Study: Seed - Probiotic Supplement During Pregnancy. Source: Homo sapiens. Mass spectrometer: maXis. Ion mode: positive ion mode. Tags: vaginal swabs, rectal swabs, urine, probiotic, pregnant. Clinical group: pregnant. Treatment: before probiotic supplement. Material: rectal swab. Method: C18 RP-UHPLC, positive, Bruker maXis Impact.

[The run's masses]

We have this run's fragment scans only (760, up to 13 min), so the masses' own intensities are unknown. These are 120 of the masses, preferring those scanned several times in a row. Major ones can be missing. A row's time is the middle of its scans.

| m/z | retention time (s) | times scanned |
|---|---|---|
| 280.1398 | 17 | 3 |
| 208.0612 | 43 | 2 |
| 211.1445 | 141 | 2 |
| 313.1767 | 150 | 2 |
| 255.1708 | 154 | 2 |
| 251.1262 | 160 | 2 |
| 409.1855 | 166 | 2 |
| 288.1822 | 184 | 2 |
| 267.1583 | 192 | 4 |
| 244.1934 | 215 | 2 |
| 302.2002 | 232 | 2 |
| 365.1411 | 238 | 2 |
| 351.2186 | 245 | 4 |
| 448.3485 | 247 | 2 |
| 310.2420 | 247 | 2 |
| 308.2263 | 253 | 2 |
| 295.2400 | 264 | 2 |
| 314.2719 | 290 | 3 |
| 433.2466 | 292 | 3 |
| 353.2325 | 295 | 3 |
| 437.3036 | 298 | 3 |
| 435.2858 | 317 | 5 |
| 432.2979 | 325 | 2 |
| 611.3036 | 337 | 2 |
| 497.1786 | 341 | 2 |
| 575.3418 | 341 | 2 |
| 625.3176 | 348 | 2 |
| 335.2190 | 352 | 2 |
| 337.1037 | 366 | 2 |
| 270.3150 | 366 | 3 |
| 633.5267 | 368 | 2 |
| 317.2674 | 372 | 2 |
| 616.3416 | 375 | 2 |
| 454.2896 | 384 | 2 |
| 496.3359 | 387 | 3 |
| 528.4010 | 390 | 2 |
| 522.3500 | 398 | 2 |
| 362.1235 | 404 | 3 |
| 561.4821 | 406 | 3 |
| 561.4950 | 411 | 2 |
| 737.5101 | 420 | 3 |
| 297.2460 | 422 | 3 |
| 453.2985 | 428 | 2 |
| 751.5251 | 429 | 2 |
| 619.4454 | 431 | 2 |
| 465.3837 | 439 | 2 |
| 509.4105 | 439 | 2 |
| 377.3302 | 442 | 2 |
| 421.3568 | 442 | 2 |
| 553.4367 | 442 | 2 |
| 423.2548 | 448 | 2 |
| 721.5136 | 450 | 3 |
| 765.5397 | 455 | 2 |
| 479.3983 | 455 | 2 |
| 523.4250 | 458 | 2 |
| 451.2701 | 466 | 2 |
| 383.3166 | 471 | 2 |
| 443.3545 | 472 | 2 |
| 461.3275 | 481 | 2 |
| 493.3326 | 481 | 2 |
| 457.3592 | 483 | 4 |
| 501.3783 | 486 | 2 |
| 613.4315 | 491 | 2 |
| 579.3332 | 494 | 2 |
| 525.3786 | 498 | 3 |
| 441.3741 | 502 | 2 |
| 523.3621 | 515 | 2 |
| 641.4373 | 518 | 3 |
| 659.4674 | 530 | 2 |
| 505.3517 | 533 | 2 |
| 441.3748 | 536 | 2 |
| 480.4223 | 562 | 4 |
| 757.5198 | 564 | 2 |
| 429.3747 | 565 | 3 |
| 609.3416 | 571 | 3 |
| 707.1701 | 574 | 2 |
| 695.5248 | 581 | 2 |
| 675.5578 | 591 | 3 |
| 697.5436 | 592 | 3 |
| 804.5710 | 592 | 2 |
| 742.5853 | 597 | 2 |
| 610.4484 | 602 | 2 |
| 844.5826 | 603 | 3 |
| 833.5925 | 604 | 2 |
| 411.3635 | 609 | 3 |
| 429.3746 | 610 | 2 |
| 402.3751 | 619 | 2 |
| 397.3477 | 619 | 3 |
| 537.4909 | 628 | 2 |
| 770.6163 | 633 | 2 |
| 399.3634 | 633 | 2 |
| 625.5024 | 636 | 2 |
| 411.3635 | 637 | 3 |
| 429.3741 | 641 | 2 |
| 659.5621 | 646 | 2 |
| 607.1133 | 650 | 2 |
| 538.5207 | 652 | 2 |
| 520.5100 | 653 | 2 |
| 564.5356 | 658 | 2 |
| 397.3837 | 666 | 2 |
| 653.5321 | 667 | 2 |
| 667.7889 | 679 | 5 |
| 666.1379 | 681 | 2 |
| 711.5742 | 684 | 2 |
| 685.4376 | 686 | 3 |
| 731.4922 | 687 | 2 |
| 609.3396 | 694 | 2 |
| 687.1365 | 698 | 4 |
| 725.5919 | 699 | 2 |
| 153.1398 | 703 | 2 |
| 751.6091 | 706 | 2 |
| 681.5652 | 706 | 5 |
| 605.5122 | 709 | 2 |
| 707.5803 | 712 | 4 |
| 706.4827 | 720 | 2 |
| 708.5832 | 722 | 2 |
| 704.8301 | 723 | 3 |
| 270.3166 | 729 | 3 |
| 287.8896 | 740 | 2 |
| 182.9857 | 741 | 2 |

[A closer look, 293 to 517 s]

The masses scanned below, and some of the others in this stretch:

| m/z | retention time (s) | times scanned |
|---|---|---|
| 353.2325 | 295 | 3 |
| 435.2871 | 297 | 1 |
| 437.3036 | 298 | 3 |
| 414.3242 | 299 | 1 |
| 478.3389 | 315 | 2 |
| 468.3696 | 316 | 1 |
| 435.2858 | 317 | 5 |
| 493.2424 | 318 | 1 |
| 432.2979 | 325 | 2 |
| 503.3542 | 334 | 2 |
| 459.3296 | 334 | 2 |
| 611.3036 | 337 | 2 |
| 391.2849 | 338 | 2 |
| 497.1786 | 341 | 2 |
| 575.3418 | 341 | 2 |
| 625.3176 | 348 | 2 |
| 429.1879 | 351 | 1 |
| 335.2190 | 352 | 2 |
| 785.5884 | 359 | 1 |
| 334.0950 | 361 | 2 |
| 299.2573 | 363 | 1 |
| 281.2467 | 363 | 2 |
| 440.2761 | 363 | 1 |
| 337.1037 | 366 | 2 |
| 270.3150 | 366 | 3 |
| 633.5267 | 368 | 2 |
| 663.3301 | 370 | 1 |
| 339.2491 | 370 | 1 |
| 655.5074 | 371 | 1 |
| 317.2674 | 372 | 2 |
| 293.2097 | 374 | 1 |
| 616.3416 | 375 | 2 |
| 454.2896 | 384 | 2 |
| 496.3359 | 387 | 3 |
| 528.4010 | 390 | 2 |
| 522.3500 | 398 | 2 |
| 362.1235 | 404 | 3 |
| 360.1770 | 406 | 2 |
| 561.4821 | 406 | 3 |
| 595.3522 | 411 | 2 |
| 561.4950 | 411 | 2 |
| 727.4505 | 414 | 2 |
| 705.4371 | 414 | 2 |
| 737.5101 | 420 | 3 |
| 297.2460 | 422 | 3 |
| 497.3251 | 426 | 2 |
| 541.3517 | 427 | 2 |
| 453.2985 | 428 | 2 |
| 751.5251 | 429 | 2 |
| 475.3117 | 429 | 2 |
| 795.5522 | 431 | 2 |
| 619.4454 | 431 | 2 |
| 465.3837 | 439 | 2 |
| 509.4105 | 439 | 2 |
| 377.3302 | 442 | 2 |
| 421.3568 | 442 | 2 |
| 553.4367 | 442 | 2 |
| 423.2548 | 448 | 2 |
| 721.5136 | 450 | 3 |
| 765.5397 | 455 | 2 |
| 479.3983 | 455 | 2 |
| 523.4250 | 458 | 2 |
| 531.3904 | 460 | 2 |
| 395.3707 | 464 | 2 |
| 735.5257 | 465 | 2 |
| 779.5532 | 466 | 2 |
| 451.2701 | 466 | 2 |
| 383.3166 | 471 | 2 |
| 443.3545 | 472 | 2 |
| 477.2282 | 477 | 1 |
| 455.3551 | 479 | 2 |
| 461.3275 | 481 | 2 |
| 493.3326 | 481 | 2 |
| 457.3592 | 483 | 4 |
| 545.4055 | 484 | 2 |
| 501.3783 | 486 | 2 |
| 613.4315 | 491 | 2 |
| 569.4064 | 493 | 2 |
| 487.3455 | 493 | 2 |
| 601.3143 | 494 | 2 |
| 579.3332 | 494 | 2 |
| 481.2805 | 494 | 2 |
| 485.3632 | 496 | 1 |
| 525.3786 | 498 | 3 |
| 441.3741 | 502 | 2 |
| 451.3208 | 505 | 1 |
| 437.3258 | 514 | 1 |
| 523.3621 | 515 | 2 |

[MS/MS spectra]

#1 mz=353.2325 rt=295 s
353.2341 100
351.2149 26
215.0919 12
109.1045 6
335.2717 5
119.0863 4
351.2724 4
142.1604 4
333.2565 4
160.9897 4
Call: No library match. No formula scored well. Fragments with one fitting formula: 142.1604 C9H20N+, 119.0863 C9H11+.

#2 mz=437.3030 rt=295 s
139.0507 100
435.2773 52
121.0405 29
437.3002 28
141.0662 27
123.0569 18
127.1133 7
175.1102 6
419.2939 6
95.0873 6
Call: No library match. No formula scored well. Fragments with one fitting formula: 127.1133 C8H15O+, 95.0873 C7H11+.

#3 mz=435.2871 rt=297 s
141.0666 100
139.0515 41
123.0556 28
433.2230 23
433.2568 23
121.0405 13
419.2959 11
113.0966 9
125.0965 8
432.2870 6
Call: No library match. Tentative formulas, best first: C24H39N2O5+, score 0.11.

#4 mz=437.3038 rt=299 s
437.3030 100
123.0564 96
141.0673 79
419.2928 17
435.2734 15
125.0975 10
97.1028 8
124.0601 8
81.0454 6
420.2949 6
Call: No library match. Tentative formulas, best first: C24H41N2O5+, score 0.35. Mass differences fit H2O to 419.2928. Fragments with one fitting formula: 125.0975 C8H13O+, 97.1028 C7H13+, 81.0454 C4H5N2+.

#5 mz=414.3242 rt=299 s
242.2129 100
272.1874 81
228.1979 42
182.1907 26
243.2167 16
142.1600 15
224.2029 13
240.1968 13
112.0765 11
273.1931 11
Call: Ion formula C23H44NO5+; adduct and structure open.
Assigned peaks: 112.0765 C6H10NO+; 142.1600 C9H20N+; 182.1907 C12H24N+; 224.2029 C14H26NO+ (C9H18O4 lost); 228.1979 C13H26NO2+ (C10H18O3 lost); 240.1968 C14H26NO2+ (C9H18O3 lost); 242.2129 C14H28NO2+ (C9H16O3 lost); 272.1874 C14H26NO4+ (C9H18O lost)

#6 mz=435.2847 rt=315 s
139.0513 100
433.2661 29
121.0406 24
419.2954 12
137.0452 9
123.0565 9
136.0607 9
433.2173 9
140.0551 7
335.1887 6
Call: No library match. Tentative formulas, best first: C24H39N2O5+, score 0.59; C22H40N2NaO5+, score 0.10. If C24H39N2O5+: fragments: 139.0513 C6H7N2O2+, 137.0452 C4H9O5+, 136.0607 C4H10NO4+, 123.0565 C6H7N2O+, 121.0406 C6H5N2O+.

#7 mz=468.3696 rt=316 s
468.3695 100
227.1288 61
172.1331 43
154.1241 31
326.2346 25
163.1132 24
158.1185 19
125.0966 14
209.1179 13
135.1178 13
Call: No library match. Tentative formulas, best first: C27H50NO5+, score 0.69. If C27H50NO5+: fragments: 326.2346 C18H32NO4+, 227.1288 C12H19O4+, 209.1179 C12H17O3+, 172.1331 C9H18NO2+, 163.1132 C11H15O+, 158.1185 C8H16NO2+, 154.1241 C9H16NO+, 135.1178 C10H15+, 125.0966 C8H13O+.

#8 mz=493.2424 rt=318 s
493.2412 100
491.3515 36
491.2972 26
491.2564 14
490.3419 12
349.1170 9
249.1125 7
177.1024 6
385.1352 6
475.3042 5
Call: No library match. No formula scored well.

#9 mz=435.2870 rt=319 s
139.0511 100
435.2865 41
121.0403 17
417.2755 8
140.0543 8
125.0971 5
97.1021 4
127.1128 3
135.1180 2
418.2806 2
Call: Likely formula C24H38N2O5 ([M+H]+, ion C24H39N2O5+).
Assigned peaks: 121.0403 C6H5N2O+; 125.0971 C8H13O+; 139.0511 C6H7N2O2+; 417.2755 C24H37N2O4+ (H2O lost); 435.2865 C24H39N2O5+ precursor
Possible structures for C24H38N2O5 [M+H]+ (probability): O=C(O)CCCCCCCCCCCCCCCCC(=O)Nc1ncccc1C(=O)O (in silico) (11%); something else (89%)

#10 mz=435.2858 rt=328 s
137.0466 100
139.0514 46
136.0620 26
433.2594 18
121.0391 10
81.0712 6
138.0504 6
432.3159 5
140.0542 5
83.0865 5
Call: Likely formula C24H38N2O5 ([M+H]+, ion C24H39N2O5+). A better scan would help confirm this.
Assigned peaks: 81.0712 C6H9+; 83.0865 C6H11+; 121.0391 C6H5N2O+; 136.0620 C4H10NO4+; 139.0514 C6H7N2O2+

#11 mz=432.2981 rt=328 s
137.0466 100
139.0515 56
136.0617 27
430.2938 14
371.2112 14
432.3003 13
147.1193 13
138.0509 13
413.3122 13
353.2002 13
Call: Likely formula C23H37N5O3 ([M+H]+, ion C23H38N5O3+). A better scan would help confirm this.
Assigned peaks: 136.0617 C5H6N5+; 137.0466 C5H5N4O+; 139.0515 C6H7N2O2+
Possible structures for C23H37N5O3 [M+H]+ (probability): O=C(O)CCCCCCCCCCCCCCCCC(=O)Nc1ncnc2nc[nH]c12 (in silico) (12%); something else (88%)

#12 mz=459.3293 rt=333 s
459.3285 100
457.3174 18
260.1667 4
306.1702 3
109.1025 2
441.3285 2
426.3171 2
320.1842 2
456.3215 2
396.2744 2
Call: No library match. No formula scored well. Fragments with one fitting formula: 109.1025 C8H13+.

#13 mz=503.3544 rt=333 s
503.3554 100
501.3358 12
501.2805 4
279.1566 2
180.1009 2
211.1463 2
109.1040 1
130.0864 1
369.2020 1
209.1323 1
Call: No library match. No formula scored well.

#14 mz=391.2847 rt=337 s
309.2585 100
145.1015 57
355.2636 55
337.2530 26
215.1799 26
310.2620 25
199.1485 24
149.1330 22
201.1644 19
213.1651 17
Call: C24H38O4, seen as [M+H]+. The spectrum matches 12-Ketolithocholic acid, CC(CCC(=O)O)C1CCC2C3CCC4CC(O)CCC4(C)C3CC(=O)C12C (MSI level 2). Compound class: Lipids and lipid-like molecules > Steroids and steroid derivatives.
Assigned peaks: 145.1015 C11H13+; 149.1330 C11H17+; 199.1485 C15H19+ (C9H20O4 lost); 201.1644 C15H21+ (C9H18O4 lost); 213.1651 C16H21+ (C8H18O4 lost); 215.1799 C16H23+ (C8H16O4 lost); 309.2585 C23H33+; 337.2530 C24H33O+ (3 H2O lost); 355.2636 C24H35O2+ (2 H2O lost)

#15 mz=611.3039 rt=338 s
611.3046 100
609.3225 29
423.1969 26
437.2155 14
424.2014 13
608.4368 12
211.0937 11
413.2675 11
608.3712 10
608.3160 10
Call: Ion formula C29H48NaO12+; adduct and structure open. Class: Glycerolipids. A better scan would help confirm this.
Assigned peaks: 211.0937 C9H16NaO4+; 423.1969 C20H32NaO8+ (C9H16O4 lost); 611.3046 C29H48NaO12+ precursor

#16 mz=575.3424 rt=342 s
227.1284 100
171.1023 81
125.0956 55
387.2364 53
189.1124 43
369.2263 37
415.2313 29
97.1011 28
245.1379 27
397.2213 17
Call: Tentative composition C29H51O11+.
Assigned peaks: 97.1011 C7H13+; 125.0956 C8H13O+; 171.1023 C9H15O3+; 189.1124 C9H17O4+; 227.1284 C12H19O4+; 245.1379 C12H21O5+; 369.2263 C20H33O6+; 387.2364 C20H35O7+ (C9H16O4 lost); 397.2213 C21H33O7+ (C8H18O4 lost); 415.2313 C21H35O8+ (C8H16O3 lost)

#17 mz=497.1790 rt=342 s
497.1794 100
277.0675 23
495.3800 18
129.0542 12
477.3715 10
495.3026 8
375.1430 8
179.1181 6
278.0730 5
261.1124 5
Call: Likely formula C25H30O9 ([M+Na]+, ion C25H30NaO9+). Class: Benzene and substituted derivatives. A better scan would help confirm this.
Assigned peaks: 129.0542 C6H9O3+; 277.0675 C12H14NaO6+; 497.1794 C25H30NaO9+ precursor

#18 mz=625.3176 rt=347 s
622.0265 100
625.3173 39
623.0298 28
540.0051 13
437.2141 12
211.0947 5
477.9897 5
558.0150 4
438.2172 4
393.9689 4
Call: Tentative composition C30H50NaO12+. This ion alone may not settle the call. Much of the strong signal is not assigned to this ion.

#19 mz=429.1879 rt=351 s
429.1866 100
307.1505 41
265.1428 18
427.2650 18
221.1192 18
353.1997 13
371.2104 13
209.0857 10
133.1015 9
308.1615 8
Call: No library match. No formula scored well. Fragments with one fitting formula: 133.1015 C10H13+.

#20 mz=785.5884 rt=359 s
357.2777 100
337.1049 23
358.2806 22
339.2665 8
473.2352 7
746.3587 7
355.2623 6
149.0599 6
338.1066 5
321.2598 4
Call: Ion formula C48H81O8+; adduct and structure open. Class: Steroids and steroid derivatives.
Assigned peaks: 149.0599 C9H9O2+; 321.2598 C24H33+; 339.2665 C24H35O+; 355.2623 C24H35O2+; 357.2777 C24H37O2+

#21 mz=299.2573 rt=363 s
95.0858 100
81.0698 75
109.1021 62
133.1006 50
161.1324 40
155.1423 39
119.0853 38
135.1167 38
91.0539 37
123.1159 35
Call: Tentatively the lipid FA 18:1;O (C18H34O3, [M+H]+).
Assigned peaks: 81.0698 C6H9+; 91.0539 C7H7+; 95.0858 C7H11+; 109.1021 C8H13+ (C10H22O3 lost); 119.0853 C9H11+; 123.1159 C9H15+ (C9H20O3 lost); 133.1006 C10H13+; 135.1167 C10H15+; 155.1423 C10H19O+ (C8H16O2 lost); 161.1324 C12H17+

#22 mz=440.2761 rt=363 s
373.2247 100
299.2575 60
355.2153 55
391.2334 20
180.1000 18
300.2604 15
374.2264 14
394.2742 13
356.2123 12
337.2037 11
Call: Fragments are those of a lysophosphatidylethanolamine. Mass fits LPE 15:0, C20H42NO7P, as [M+H]+. Branching and the place of the chain on the backbone are not determined.
Assigned peaks: 299.2575 C18H35O3+ (C2H8NO4P lost); 394.2742 C19H41NO5P+ (CH2O2 lost)

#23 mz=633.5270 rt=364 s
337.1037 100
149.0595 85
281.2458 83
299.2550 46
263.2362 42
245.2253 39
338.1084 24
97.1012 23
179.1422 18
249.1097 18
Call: Tentative composition C36H73O8+. A better scan would help confirm this.
Assigned peaks: 97.1012 C7H13+; 149.0595 C9H9O2+; 179.1422 C12H19O+; 245.2253 C18H29+; 263.2362 C18H31O+; 281.2458 C18H33O2+

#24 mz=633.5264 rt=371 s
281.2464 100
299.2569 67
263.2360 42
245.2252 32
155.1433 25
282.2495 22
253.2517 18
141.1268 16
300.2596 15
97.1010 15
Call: Ion formula C36H73O8+; adduct and structure open. Class: Fatty Acyls.
Assigned peaks: 97.1010 C7H13+; 141.1268 C9H17O+; 155.1433 C10H19O+; 245.2252 C18H29+; 253.2517 C17H33O+; 263.2360 C18H31O+; 281.2464 C18H33O2+; 299.2569 C18H35O3+

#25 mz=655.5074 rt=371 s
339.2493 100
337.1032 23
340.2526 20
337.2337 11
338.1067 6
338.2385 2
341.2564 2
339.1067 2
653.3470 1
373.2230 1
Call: Tentative composition C36H72NaO8+.
Assigned peaks: 337.2337 C18H34NaO4+; 339.2493 C18H36NaO4+

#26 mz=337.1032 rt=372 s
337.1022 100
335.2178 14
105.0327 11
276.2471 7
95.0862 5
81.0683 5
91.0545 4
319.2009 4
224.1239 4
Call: Tentative composition C18H18NaO5+. A better scan would help confirm this.

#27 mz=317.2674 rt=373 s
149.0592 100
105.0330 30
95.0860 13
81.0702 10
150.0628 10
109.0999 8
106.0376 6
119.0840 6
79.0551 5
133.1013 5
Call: Likely formula C18H36O4 ([M+H]+, ion C18H37O4+).

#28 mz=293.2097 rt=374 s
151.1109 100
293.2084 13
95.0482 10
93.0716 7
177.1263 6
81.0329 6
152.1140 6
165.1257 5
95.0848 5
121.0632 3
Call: Ion formula C18H29O3+; adduct and structure open.
Assigned peaks: 81.0329 C5H5O+; 93.0716 C7H9+; 95.0482 C6H7O+ (C12H22O2 lost); 95.0848 C7H11+ (C11H18O3 lost); 151.1109 C10H15O+ (C8H14O2 lost); 177.1263 C12H17O+ (C6H12O2 lost)

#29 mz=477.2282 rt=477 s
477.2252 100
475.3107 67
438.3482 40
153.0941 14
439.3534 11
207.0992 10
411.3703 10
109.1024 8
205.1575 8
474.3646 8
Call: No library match. No formula scored well. Fragments with one fitting formula: 109.1024 C8H13+.

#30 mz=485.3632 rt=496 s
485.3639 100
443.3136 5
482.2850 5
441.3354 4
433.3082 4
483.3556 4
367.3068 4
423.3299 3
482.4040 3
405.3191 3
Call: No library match. No formula scored well. Mass differences fit C3H6 to 443.3136.

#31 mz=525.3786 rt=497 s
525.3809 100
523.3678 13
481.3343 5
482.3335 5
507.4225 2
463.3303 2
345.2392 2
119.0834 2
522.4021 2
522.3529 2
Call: Ion formula C28H54NaO7+; adduct and structure open. A better scan would help confirm this.

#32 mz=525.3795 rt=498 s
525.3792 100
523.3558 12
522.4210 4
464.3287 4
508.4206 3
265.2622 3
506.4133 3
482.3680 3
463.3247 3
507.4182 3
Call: Tentative composition C28H54NaO7+. A better scan would help confirm this.

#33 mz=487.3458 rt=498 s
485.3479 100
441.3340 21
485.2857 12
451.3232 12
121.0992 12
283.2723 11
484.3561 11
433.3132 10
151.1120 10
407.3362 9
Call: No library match. No formula scored well. Mass differences fit 2 H2O to 451.3232, 3 H2O to 433.3132.

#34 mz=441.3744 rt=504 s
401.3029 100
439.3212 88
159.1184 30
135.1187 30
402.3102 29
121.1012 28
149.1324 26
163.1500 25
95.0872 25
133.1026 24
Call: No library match. No formula scored well. Fragments with one fitting formula: 163.1500 C12H19+, 135.1187 C10H15+, 133.1026 C10H13+, 95.0872 C7H11+.

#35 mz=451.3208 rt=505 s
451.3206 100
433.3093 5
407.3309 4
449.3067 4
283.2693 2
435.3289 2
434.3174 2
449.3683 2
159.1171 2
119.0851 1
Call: Tentative composition C30H43O3+.
Assigned peaks: 119.0851 C9H11+; 159.1171 C12H15+; 407.3309 C29H43O+ (CO2 lost); 433.3093 C30H41O2+ (H2O lost); 451.3206 C30H43O3+ precursor

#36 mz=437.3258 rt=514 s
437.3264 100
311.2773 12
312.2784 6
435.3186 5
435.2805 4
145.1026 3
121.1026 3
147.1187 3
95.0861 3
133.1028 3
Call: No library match. No formula scored well. Fragments with one fitting formula: 145.1026 C11H13+, 121.1026 C9H13+, 95.0861 C7H11+.

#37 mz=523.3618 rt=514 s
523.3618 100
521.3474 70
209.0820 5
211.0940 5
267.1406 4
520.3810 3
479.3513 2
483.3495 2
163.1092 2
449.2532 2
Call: Tentative composition C28H52NaO7+. A better scan would help confirm this.

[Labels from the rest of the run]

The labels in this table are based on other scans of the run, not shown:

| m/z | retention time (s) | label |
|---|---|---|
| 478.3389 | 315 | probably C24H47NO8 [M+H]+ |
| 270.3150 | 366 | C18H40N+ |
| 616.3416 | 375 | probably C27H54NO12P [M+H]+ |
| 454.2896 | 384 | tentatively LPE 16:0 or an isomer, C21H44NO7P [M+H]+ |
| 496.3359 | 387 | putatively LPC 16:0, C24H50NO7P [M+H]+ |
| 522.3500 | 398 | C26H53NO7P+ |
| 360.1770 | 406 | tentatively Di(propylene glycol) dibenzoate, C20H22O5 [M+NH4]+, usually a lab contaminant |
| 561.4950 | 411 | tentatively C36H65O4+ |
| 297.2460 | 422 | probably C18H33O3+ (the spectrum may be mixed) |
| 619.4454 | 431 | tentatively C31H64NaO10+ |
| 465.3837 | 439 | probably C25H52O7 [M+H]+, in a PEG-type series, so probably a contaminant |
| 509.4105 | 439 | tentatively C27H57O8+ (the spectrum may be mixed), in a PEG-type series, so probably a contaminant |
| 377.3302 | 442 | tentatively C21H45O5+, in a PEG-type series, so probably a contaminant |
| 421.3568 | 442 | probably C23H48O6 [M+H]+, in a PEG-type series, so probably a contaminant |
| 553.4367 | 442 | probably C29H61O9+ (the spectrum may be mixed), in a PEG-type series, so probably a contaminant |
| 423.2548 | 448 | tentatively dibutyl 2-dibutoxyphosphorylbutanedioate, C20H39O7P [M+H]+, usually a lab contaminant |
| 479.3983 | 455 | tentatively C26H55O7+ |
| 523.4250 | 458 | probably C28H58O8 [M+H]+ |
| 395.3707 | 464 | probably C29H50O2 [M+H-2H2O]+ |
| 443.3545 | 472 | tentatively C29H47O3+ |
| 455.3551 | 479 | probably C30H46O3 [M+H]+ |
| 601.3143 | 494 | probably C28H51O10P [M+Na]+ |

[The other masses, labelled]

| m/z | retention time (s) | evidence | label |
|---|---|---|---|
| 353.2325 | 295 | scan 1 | no label |
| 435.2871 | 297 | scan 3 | no label |
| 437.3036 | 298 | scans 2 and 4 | no label |
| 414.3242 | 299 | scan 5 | C23H44NO5+ |
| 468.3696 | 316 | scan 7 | no label |
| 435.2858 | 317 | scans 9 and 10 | probably C24H38N2O5 [M+H]+ |
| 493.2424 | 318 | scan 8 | no label |
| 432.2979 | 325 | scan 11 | probably C23H37N5O3 [M+H]+ |
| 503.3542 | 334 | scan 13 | no label |
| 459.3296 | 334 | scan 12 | no label |
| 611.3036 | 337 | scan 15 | probably C29H48NaO12+ |
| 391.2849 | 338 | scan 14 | putatively 12-Ketolithocholic acid, C24H38O4 [M+H]+ |
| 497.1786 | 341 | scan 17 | probably C25H30O9 [M+Na]+ |
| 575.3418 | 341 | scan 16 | tentatively C29H51O11+ |
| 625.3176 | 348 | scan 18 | tentatively C30H50NaO12+ (the spectrum may be mixed) |
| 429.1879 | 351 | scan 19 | no label |
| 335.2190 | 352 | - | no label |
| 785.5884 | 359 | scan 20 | C48H81O8+ |
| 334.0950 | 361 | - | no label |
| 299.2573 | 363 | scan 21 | tentatively FA 18:1;O, C18H34O3 [M+H]+ |
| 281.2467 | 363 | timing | probably [M+H-H2O]+ of the molecule that gives 299.2573 (tentatively FA 18:1;O) |
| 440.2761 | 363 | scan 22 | LPE 15:0, C20H42NO7P [M+H]+ |
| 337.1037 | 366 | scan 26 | tentatively C18H18NaO5+ |
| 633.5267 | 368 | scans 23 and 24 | tentatively C36H73O8+ |
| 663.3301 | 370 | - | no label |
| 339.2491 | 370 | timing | probably [M+Na]+ of the molecule that gives 317.2674 (C18H36O4) |
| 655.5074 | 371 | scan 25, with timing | probably [2M+Na]+ of the molecule that gives 317.2674 (C18H36O4) |
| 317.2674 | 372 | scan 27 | probably C18H36O4 [M+H]+ |
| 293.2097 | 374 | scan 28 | C18H29O3+ |
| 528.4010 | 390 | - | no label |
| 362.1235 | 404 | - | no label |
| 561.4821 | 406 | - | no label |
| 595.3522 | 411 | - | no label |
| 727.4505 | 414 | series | likely a PEG-type polymer or detergent, one of a series with steps of C2H4O |
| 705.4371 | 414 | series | likely a PEG-type polymer or detergent, one of a series with steps of C2H4O |
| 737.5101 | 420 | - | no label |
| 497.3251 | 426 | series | likely a PEG-type polymer or detergent, one of a series with steps of C2H4O |
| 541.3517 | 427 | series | likely a PEG-type polymer or detergent, one of a series with steps of C2H4O |
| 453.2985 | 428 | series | likely a PEG-type polymer or detergent, one of a series with steps of C2H4O |
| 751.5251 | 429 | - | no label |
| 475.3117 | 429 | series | likely a PEG-type polymer or detergent, one of a series with steps of C2H4O |
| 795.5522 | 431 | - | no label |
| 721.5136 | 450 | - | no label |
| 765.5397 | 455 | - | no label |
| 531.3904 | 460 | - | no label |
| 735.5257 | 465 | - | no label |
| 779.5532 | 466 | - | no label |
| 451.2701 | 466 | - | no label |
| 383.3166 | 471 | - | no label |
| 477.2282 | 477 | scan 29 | no label |
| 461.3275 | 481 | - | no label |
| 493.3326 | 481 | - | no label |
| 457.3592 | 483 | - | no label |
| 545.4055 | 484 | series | likely a PEG-type polymer or detergent, one of a series with steps of C2H4O |
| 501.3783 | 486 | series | likely a PEG-type polymer or detergent, one of a series with steps of C2H4O |
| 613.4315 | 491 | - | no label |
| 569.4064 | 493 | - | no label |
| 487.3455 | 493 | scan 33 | no label |
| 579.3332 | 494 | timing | probably [M+H]+ of the molecule that gives 601.3143 (C28H51O10P) |
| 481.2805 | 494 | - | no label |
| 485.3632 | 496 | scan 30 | no label |
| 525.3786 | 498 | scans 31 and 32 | probably C28H54NaO7+ |
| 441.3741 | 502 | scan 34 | no label |
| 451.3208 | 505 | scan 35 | tentatively C30H43O3+ |
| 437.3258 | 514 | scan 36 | no label |
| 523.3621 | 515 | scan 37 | tentatively C28H52NaO7+ |

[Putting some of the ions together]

- At 363 s, 2 masses probably come from one molecule, tentatively FA 18:1;O (C18H34O3): 299.2573 [M+H]+ and 281.2467 [M+H-H2O]+.
- At 372 s, 3 masses probably come from one molecule, C18H36O4: 317.2674 [M+H]+, 339.2491 [M+Na]+ and 655.5074 [2M+Na]+.
- At 494 s, 2 masses probably come from one molecule, C28H51O10P: 601.3143 [M+Na]+ and 579.3332 [M+H]+.